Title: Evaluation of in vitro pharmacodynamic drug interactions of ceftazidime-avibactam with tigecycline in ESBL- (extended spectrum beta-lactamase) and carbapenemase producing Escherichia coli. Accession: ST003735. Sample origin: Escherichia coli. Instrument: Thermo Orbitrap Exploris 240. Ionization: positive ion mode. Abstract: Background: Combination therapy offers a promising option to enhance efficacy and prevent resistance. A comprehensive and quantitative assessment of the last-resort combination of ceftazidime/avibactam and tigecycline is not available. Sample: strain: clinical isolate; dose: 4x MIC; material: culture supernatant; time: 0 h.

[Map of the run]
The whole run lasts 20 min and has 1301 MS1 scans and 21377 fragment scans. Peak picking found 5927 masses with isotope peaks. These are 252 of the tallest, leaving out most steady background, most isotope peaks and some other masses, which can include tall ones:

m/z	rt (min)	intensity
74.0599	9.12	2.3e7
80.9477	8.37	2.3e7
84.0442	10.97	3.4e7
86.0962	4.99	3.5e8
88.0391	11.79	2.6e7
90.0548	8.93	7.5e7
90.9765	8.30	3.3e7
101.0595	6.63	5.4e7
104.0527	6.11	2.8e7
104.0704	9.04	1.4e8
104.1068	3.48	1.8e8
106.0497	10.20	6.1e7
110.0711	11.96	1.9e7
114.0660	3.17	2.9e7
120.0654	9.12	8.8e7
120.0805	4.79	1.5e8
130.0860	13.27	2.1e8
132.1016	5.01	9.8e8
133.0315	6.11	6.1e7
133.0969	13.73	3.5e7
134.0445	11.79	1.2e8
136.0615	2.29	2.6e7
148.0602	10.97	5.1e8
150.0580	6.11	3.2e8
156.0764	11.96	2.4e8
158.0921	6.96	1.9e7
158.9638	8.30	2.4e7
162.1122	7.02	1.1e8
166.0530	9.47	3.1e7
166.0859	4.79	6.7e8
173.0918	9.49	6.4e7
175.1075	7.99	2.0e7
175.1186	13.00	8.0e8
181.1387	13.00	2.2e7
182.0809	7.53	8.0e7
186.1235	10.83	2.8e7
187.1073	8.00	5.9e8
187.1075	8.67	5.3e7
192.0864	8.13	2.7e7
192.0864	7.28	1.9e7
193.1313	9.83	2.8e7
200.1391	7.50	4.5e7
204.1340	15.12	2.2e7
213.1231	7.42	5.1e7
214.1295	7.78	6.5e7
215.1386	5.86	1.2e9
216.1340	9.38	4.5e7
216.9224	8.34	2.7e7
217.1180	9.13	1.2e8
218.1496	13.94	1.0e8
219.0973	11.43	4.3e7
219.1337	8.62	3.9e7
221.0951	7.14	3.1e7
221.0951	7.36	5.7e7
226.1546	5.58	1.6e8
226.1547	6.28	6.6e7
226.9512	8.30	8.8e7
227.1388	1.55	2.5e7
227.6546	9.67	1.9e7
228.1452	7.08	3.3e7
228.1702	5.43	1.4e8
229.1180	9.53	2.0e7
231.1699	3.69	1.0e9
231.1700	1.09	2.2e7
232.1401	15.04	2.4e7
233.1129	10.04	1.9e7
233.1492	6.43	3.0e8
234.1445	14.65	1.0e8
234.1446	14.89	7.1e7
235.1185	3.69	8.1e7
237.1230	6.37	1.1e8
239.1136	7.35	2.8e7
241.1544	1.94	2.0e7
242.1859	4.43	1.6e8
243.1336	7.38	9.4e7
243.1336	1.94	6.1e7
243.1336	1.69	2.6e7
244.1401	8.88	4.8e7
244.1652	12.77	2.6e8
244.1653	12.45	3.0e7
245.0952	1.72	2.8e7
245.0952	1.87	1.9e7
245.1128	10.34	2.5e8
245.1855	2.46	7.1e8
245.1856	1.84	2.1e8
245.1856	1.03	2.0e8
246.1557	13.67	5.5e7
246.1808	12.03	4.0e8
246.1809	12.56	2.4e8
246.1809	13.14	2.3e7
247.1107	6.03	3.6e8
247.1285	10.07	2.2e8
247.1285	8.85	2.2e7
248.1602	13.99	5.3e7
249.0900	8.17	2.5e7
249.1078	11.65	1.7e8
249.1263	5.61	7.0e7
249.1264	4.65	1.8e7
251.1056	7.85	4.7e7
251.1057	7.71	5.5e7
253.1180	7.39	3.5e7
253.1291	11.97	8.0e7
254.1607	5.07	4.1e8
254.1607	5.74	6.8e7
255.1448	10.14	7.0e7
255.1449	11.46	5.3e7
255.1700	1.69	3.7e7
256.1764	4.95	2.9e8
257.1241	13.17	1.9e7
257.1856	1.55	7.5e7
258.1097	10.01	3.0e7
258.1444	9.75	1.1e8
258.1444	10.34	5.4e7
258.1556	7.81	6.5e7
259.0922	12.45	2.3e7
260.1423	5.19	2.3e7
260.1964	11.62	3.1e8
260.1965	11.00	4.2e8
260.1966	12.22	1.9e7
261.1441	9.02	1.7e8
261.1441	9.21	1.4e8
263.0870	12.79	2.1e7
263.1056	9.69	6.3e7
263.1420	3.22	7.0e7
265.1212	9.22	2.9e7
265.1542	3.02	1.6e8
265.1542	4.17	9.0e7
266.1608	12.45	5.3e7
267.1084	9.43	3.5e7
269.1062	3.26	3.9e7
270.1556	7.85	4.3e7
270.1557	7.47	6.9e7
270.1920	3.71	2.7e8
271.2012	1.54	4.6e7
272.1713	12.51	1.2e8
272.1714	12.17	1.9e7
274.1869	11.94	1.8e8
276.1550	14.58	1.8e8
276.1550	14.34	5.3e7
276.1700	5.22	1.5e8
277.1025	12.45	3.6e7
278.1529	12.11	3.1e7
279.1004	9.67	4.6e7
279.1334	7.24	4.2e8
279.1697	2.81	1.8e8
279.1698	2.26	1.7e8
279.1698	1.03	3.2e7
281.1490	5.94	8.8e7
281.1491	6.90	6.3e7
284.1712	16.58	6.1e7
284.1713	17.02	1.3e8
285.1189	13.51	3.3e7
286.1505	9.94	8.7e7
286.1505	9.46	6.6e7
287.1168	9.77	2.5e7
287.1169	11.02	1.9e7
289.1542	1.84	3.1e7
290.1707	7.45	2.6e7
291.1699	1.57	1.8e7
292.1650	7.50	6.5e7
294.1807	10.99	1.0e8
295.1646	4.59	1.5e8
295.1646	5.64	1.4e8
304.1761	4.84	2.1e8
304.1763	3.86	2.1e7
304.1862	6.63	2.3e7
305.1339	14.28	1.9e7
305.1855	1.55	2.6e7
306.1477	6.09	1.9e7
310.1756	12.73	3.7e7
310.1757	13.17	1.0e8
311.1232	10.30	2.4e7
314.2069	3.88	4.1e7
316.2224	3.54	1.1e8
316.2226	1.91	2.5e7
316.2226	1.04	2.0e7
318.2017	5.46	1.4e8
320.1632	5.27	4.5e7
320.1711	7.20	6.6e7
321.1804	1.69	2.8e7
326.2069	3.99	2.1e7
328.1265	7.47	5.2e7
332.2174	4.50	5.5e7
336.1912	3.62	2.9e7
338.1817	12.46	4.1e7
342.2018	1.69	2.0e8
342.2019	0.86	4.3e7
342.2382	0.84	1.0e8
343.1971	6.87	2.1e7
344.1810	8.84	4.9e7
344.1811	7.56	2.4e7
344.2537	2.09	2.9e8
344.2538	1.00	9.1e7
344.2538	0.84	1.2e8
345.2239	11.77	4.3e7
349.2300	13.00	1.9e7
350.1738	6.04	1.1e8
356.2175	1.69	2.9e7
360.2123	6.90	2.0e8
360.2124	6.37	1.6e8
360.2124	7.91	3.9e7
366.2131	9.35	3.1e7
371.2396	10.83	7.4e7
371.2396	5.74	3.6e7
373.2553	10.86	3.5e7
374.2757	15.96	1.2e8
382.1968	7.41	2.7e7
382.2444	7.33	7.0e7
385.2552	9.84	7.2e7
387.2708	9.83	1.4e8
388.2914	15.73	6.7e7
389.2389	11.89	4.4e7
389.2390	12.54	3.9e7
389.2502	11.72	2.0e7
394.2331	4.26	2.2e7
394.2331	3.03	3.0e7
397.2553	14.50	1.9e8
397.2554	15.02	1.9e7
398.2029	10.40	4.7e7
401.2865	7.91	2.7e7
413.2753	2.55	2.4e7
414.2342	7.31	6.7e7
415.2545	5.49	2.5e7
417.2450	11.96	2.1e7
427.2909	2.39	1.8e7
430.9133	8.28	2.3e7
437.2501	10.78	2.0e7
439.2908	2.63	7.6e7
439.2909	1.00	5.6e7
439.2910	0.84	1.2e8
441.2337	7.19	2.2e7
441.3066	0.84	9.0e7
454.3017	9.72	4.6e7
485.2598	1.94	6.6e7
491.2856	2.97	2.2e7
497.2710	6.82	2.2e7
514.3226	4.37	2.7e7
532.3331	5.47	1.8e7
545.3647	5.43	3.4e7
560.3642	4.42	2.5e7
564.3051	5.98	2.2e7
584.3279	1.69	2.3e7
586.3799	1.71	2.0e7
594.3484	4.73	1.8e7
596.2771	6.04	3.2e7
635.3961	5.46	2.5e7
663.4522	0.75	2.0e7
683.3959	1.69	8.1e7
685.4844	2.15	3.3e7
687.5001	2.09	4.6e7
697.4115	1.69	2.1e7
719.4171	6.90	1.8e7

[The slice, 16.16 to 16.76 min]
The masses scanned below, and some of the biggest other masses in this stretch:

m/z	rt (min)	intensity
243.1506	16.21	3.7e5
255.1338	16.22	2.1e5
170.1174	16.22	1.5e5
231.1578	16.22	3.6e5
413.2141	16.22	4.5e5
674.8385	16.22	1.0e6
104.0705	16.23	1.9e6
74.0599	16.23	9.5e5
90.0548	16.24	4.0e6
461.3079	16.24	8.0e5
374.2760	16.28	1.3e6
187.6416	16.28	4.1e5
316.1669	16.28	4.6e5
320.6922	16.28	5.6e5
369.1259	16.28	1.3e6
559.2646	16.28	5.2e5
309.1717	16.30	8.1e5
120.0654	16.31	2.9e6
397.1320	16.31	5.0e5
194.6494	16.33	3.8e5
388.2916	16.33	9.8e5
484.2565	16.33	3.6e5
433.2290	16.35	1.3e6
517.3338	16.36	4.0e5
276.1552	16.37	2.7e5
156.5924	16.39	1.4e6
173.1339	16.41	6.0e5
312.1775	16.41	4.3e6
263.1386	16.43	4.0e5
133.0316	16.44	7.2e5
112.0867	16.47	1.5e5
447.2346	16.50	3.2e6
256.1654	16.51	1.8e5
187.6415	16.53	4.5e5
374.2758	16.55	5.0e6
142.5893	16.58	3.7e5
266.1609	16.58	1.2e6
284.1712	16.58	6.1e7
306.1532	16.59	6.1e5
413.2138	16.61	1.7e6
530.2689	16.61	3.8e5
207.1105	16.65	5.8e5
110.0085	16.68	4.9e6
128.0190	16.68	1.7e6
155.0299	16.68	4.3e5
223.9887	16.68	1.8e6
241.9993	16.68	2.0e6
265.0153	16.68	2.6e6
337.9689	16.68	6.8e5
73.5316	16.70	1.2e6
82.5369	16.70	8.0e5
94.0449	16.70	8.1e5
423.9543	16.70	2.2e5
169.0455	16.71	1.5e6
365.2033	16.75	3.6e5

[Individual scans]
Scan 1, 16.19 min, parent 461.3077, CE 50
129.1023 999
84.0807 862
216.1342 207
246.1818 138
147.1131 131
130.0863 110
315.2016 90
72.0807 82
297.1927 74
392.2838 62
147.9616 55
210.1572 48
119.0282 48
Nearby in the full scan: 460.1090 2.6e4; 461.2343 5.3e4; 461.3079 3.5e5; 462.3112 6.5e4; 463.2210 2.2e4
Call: C20H41N6O6+; most likely C20H40N6O6 as [M+H]+. No structure assigned. Confidence 0.99.
Assigned peaks:
  m/z 315.2016 C14H27N4O4+ (C6H14N2O2 lost)
  m/z 216.1342 C9H18N3O3+
  m/z 147.1131 C6H15N2O2+
  m/z 130.0863 C6H12NO2+
  m/z 129.1023 C6H13N2O+
  m/z 84.0807 C5H10N+
  m/z 72.0807 C4H10N+
Structure candidates for C20H40N6O6 [M+H]+, most likely first:
  CC(C)C(NC(=O)C(CCCCN)NC(=O)C(N)CO)C(=O)NC(CCCCN)C(=O)O (in silico) 0.19
  none of these 0.81

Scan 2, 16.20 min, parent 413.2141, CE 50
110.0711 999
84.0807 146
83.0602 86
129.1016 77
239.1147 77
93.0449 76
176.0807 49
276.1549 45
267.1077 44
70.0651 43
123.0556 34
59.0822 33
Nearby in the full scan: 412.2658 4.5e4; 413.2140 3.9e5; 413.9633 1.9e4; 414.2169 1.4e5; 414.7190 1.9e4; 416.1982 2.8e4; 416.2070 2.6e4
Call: Tentatively NCCCCC(NC(=O)C(N)Cc1cnc[nH]1)C(=O)NC(CCC(=O)O)C(=O)O or a related isomer (C17H28N6O6, [M+H]+). Confidence 0.59.
Assigned peaks:
  m/z 276.1549 C11H22N3O5+ (C6H7N3O lost)
  m/z 267.1077 C11H15N4O4+ (C6H14N2O2 lost)
  m/z 129.1016 C6H13N2O+
  m/z 110.0711 C5H8N3+
  m/z 93.0449 C5H5N2+
  m/z 84.0807 C5H10N+
  m/z 83.0602 C4H7N2+
  m/z 70.0651 C4H8N+

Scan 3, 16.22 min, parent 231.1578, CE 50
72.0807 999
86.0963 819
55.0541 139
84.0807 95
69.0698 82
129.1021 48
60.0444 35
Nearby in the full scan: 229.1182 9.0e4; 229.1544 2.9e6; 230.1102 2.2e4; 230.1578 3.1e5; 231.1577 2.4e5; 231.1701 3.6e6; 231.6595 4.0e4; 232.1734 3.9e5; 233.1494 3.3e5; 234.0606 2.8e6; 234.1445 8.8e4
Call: Low-mass fragments fit 86.0963 C5H12N+, 84.0807 C5H10N+, 72.0807 C4H10N+, 69.0698 C5H9+, 55.0541 C4H7+. The spectrum may be mixed.

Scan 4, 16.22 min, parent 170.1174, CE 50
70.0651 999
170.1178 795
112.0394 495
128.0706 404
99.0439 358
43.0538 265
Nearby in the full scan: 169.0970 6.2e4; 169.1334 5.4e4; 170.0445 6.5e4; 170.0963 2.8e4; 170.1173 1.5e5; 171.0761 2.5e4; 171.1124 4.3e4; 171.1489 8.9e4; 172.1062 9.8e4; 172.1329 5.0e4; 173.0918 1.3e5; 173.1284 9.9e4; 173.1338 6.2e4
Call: Composition C9H16NO2+; not identified further. Confidence 0.99.
Assigned peaks:
  m/z 170.1178 precursor
  m/z 128.0706 C6H10NO2+ (C3H6 lost)
  m/z 112.0394 C5H6NO2+ (C4H10 lost)
  m/z 99.0439 C5H7O2+ (C4H9N lost)
  m/z 70.0651 C4H8N+ (C5H8O2 lost)
  m/z 43.0538 C3H7+ (C6H9NO2 lost)

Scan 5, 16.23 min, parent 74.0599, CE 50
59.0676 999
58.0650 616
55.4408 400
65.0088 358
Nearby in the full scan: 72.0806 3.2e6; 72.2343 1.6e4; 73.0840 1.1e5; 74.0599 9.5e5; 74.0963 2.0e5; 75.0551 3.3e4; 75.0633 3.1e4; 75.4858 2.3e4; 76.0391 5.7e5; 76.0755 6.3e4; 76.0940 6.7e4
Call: Composition C3H8NO+; not identified further. This scan alone may not settle the call. Much of the strong signal is not assigned to this ion.

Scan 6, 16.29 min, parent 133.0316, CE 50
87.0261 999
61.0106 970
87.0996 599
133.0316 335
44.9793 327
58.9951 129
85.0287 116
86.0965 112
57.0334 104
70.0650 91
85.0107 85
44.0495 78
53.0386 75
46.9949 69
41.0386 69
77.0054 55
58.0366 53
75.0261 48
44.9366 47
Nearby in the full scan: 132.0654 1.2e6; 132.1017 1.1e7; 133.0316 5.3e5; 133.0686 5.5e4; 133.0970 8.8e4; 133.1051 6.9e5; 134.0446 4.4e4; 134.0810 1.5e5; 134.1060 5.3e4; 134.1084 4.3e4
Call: Neutral losses: CH2O2 to 87.0261. Low-mass fragments fit 85.0287 C4H5O2+, 57.0334 C3H5O+, 53.0386 C4H5+, 41.0386 C3H5+. The spectrum may be mixed.

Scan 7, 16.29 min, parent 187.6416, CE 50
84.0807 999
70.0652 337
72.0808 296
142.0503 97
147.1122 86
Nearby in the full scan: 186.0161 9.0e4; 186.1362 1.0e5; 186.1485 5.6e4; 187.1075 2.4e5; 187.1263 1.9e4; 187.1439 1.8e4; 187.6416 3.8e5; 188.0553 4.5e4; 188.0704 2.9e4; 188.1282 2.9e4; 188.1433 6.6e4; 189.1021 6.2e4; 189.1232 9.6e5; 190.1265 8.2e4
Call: Unassigned.

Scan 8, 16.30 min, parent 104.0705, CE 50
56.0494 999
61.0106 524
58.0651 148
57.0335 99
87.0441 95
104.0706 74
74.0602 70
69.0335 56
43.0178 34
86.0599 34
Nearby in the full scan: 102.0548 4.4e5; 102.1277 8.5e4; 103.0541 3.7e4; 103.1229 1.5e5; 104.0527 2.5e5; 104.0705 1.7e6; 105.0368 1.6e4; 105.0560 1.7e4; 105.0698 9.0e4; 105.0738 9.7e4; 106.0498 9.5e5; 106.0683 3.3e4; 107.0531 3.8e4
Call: C4H10NO2+; most likely C4H9NO2 as [M+H]+. No structure assigned. Confidence 0.86.
Assigned peaks:
  m/z 104.0706 precursor
  m/z 87.0441 C4H7O2+ (NH3 lost)
  m/z 74.0602 C3H8NO+ (CH2O lost)
  m/z 69.0335 C4H5O+ (H2O + NH3 lost)
  m/z 58.0651 C3H8N+ (CH2O2 lost)
  m/z 57.0335 C3H5O+ (CH5NO lost)
  m/z 56.0494 C3H6N+ (CH4O2 lost)
Structure candidates for C4H9NO2 [M+H]+, most likely first:
  (3-aminooxetan-3-yl)methanol, NC1(CO)COC1 0.11
  none of these 0.89

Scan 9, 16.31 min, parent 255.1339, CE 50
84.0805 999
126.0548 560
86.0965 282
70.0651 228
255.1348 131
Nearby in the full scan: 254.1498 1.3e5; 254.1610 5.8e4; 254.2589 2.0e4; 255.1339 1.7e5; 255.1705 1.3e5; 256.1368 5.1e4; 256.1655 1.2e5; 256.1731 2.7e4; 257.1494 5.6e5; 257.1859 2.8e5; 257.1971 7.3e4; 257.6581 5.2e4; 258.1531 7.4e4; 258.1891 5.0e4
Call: C12H19N2O4+; most likely C12H18N2O4 as [M+H]+. No structure assigned. Confidence 0.73. Likely class: Carboxylic acids and derivatives.
Assigned peaks:
  m/z 255.1348 precursor
  m/z 126.0548 C6H8NO2+ (C6H11NO2 lost)
  m/z 86.0965 C5H12N+ (C7H7NO4 lost)
  m/z 84.0805 C5H10N+ (C7H9NO4 lost)
  m/z 70.0651 C4H8N+ (C8H11NO4 lost)
Structure candidates for C12H18N2O4 [M+H]+, most likely first:
  Pyridosine, Cc1cc(=O)c(O)cn1CCCCC(N)C(=O)O 0.35
  none of these 0.65

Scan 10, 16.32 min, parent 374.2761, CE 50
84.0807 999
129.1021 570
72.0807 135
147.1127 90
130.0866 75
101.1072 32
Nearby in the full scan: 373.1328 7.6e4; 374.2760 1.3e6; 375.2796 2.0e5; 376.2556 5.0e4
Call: Tentatively lysylvalyllysine, CC(C)C(NC(=O)C(N)CCCCN)C(=O)NC(CCCCN)C(=O)O or a related isomer (C17H35N5O4, [M+H]+). Confidence 0.52. Likely class: Polypeptides.
Assigned peaks:
  m/z 147.1127 C6H15N2O2+
  m/z 130.0866 C6H12NO2+
  m/z 129.1021 C6H13N2O+
  m/z 84.0807 C5H10N+
  m/z 72.0807 C4H10N+

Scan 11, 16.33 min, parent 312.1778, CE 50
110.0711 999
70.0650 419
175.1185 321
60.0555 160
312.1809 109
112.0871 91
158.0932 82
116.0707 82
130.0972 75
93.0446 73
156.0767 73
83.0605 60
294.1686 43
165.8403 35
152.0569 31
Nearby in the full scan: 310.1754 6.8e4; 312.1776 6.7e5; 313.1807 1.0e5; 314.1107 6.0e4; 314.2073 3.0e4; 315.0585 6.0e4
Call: Tentatively arginylhistidine, N=C(N)NCCCC(N)C(=O)NC(Cc1cnc[nH]1)C(=O)O or a related isomer (C12H21N7O3, [M+H]+). Confidence 0.51.
Assigned peaks:
  m/z 312.1809 precursor
  m/z 175.1185 C6H15N4O2+ (C6H7N3O lost)
  m/z 156.0767 C6H10N3O2+ (C6H12N4O lost)
  m/z 130.0972 C5H12N3O+ (C7H10N4O2 lost)
  m/z 116.0707 C5H10NO2+ (C7H12N6O lost)
  m/z 112.0871 C5H10N3+
  m/z 110.0711 C5H8N3+
  m/z 93.0446 C5H5N2+
  m/z 83.0605 C4H7N2+
  m/z 70.0650 C4H8N+
Structure candidates for C12H21N7O3 [M+H]+, most likely first:
  arginylhistidine, N=C(N)NCCCC(N)C(=O)NC(Cc1cnc[nH]1)C(=O)O 0.32
  histidylarginine, NC(N)=NCCCC(NC(=O)C(N)Cc1cnc[nH]1)C(=O)O 0.05
  none of these 0.63

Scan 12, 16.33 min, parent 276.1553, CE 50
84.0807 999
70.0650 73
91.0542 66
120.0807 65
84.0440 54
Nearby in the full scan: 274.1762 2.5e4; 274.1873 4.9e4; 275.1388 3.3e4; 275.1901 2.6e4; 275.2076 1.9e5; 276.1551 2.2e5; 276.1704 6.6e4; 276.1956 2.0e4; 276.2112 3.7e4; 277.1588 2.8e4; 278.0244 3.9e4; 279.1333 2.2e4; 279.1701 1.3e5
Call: Tentatively lysylglutamic acid, NCCCCC(N)C(=O)NC(CCC(=O)O)C(=O)O or a related isomer (C11H21N3O5, [M+H]+). Confidence 0.52. Likely class: Carboxylic acids and derivatives.
Assigned peaks:
  m/z 120.0807 C8H10N+
  m/z 91.0542 C7H7+
  m/z 84.0807 C5H10N+ (C6H12N2O5 lost)
  m/z 84.0440 C4H6NO+ (C7H16N2O4 lost)
  m/z 70.0650 C4H8N+

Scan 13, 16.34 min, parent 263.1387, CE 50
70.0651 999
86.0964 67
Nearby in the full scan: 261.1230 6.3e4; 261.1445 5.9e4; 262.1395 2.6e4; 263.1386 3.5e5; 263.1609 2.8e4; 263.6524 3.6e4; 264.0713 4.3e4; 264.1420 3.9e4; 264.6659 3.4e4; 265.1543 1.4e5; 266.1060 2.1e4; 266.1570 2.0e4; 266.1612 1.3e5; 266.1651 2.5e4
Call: C14H19N2O3+; most likely C14H18N2O3 as [M+H]+. No structure assigned. This scan alone may not settle the call. Confidence 0.81.
Assigned peaks:
  m/z 86.0964 C5H12N+ (C9H7NO3 lost)
  m/z 70.0651 C4H8N+ (C10H11NO3 lost)
Structure candidates for C14H18N2O3 [M+H]+, most likely first:
  Prolylyphenylalanine, O=C(O)C(Cc1ccccc1)NC(=O)C1CCCN1 0.38
  none of these 0.62

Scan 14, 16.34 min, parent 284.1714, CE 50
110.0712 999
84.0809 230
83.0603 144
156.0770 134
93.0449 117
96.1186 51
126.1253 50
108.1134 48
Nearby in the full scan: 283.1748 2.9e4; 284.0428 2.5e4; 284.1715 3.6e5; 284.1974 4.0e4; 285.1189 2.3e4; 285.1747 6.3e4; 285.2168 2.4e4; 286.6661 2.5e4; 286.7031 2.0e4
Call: Tentatively Histidinyl-Lysine, NCCCCC(NC(=O)C(N)Cc1c[nH]cn1)C(=O)O or a related isomer (C12H21N5O3, [M+H]+). Confidence 0.51.
Assigned peaks:
  m/z 156.0770 C6H10N3O2+ (C6H12N2O lost)
  m/z 110.0712 C5H8N3+ (C7H14N2O3 lost)
  m/z 93.0449 C5H5N2+ (C7H17N3O3 lost)
  m/z 84.0809 C5H10N+
  m/z 83.0603 C4H7N2+
Structure candidates for C12H21N5O3 [M+H]+, most likely first:
  Histidinyl-Lysine, NCCCCC(NC(=O)C(N)Cc1c[nH]cn1)C(=O)O 0.33
  lysylhistidine, NCCCCC(N)C(=O)NC(Cc1cnc[nH]1)C(=O)O 0.14
  none of these 0.53

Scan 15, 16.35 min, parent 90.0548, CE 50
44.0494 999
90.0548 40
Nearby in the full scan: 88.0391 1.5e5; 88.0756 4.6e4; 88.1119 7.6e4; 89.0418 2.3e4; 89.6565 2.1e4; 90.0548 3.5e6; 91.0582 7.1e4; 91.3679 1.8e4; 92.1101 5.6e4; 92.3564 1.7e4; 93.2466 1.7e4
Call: Tentatively Alanine, CC(N)C(=O)O (C3H7NO2, [M+H]+). Confidence 0.51.
Assigned peaks:
  m/z 90.0548 precursor
  m/z 44.0494 C2H6N+ (CH2O2 lost)
Structure candidates for C3H7NO2 [M+H]+, most likely first:
  Alanine, CC(N)C(=O)O 0.51
  Sarcosine, CNCC(=O)O 0.13
  none of these 0.36

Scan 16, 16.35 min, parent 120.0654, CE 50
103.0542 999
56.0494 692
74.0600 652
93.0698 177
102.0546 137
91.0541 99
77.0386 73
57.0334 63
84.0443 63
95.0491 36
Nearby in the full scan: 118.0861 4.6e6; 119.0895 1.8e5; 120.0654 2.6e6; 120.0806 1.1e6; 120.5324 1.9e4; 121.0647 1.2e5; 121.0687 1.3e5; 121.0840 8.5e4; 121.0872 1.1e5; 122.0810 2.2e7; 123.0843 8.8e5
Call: Composition C4H10NO3+; not identified further. Confidence 1.00.
Assigned peaks:
  m/z 102.0546 C4H8NO2+ (H2O lost)
  m/z 84.0443 C4H6NO+ (2 H2O lost)
  m/z 74.0600 C3H8NO+ (CH2O2 lost)
  m/z 57.0334 C3H5O+ (CH5NO2 lost)
  m/z 56.0494 C3H6N+ (CH2O2 + H2O lost)

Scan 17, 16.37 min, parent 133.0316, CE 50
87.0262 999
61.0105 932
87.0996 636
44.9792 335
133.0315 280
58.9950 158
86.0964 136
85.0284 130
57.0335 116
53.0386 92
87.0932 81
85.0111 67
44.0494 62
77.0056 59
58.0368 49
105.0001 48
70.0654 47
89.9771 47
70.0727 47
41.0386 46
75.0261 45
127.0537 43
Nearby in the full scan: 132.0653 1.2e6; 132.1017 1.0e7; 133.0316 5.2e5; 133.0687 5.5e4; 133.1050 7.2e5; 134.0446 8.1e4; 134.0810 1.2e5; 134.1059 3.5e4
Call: Neutral losses: CH2O2 to 87.0262. Low-mass fragments fit 85.0284 C4H5O2+, 57.0335 C3H5O+, 53.0386 C4H5+. The spectrum may be mixed.

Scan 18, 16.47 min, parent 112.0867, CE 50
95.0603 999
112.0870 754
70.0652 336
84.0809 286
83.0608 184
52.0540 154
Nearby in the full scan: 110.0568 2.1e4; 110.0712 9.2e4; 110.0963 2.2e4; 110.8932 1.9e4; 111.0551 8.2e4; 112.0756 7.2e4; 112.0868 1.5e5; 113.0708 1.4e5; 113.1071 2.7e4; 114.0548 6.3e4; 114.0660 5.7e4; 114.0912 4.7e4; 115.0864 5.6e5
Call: Composition C5H10N3+; not identified further. Possibly formed in the source. Confidence 1.00.
Assigned peaks:
  m/z 112.0870 precursor
  m/z 95.0603 C5H7N2+ (NH3 lost)
  m/z 83.0608 C4H7N2+ (CH3N lost)
  m/z 70.0652 C4H8N+ (CH2N2 lost)

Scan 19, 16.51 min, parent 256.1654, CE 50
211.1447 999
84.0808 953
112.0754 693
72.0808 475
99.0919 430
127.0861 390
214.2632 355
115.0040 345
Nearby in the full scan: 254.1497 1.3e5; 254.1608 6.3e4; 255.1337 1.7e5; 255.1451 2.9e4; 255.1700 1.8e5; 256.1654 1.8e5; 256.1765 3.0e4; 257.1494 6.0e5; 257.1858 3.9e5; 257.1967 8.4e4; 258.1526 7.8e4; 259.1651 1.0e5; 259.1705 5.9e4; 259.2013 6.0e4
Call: Composition C12H22N3O3+; not identified further. Confidence 0.99.
Assigned peaks:
  m/z 211.1447 C11H19N2O2+ (CH3NO lost)
  m/z 127.0861 C6H11N2O+ (C6H11NO2 lost)
  m/z 112.0754 C6H10NO+ (C6H12N2O2 lost)
  m/z 99.0919 C5H11N2+ (C7H11NO3 lost)
  m/z 84.0808 C5H10N+ (C7H12N2O3 lost)
  m/z 72.0808 C4H10N+ (C8H12N2O3 lost)

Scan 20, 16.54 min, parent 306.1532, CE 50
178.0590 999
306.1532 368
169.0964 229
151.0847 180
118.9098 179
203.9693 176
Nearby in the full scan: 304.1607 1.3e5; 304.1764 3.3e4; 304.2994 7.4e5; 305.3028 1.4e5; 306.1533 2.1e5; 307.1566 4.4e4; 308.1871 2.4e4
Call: This mass peaks at the same time as that of scan 14, and the two masses fit one molecule, C12H21N5O3, as [M+H]+ there and [M+Na]+ here. The ion is then C12H21N5NaO3+.
Assigned peaks:
  m/z 306.1532 precursor
  m/z 178.0590 C6H9N3NaO2+ (C6H12N2O lost)
  m/z 169.0964 C8H13N2O2+ (C4H8N3NaO lost)
  m/z 151.0847 C6H12N2NaO+ (C6H9N3O2 lost)

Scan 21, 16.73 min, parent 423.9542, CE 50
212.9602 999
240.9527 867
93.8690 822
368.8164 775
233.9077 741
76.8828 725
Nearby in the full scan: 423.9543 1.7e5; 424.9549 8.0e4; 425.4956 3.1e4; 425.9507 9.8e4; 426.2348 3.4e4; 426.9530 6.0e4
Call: Likely inorganic or metal-containing ion. Confidence 0.65.

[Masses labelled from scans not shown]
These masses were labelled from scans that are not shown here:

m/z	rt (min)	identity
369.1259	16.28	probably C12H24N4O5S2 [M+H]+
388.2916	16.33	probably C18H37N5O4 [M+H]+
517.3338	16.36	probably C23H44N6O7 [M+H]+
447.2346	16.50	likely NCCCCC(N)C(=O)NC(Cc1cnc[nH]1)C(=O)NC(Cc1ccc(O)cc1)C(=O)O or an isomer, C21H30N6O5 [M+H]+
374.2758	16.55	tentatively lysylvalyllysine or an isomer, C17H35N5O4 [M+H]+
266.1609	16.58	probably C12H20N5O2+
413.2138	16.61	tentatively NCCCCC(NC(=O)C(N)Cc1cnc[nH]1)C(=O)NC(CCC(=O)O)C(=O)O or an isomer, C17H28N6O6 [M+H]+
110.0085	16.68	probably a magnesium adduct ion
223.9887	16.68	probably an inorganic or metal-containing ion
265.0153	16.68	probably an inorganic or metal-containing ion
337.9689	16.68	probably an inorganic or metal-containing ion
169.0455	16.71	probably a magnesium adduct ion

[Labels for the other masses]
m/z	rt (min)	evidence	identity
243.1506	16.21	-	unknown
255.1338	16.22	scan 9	probably C12H18N2O4 [M+H]+
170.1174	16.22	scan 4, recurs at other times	C9H16NO2+ (perhaps background, or a peak's tail)
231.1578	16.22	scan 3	unknown
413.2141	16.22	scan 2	tentatively NCCCCC(NC(=O)C(N)Cc1cnc[nH]1)C(=O)NC(CCC(=O)O)C(=O)O or an isomer, C17H28N6O6 [M+H]+
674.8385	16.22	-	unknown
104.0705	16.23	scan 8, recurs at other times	probably C4H9NO2 [M+H]+ (perhaps background, or a peak's tail)
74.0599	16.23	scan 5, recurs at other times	probably C3H8NO+ (the spectrum may be mixed) (perhaps background, or a peak's tail)
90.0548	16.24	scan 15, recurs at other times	tentatively Alanine, C3H7NO2 [M+H]+ (perhaps background, or a peak's tail)
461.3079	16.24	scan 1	probably C20H40N6O6 [M+H]+
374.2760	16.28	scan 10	tentatively lysylvalyllysine or an isomer, C17H35N5O4 [M+H]+
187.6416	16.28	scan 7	unknown
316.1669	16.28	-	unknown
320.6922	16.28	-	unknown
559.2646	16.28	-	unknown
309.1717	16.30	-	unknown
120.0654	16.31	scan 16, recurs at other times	C4H10NO3+ (perhaps background, or a peak's tail)
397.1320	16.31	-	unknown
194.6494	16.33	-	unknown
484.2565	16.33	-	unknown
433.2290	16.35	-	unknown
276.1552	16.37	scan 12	tentatively lysylglutamic acid or an isomer, C11H21N3O5 [M+H]+
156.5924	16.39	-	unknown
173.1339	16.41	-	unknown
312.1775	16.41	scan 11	tentatively arginylhistidine or an isomer, C12H21N7O3 [M+H]+
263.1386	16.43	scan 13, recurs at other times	probably C14H18N2O3 [M+H]+ (perhaps background, or a peak's tail)
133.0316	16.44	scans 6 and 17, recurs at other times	unknown (perhaps background, or a peak's tail)
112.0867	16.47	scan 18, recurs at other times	C5H10N3+ (perhaps background, or a peak's tail)
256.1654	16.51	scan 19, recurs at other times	C12H22N3O3+ (perhaps background, or a peak's tail)
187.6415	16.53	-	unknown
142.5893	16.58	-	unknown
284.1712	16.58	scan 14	tentatively Histidinyl-Lysine or an isomer, C12H21N5O3 [M+H]+
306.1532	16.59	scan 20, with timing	probably [M+Na]+ of the molecule that gives 284.1712 (tentatively Histidinyl-Lysine or an isomer)
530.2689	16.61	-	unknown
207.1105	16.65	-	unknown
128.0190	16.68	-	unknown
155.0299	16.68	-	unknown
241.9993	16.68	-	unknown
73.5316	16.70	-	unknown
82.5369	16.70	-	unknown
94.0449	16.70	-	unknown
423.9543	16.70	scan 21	probably an inorganic or metal-containing ion
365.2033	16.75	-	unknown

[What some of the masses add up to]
- At 16.58 min, 2 masses probably come from one molecule, tentatively Histidinyl-Lysine or an isomer (C12H21N5O3): 284.1712 [M+H]+ and 306.1532 [M+Na]+.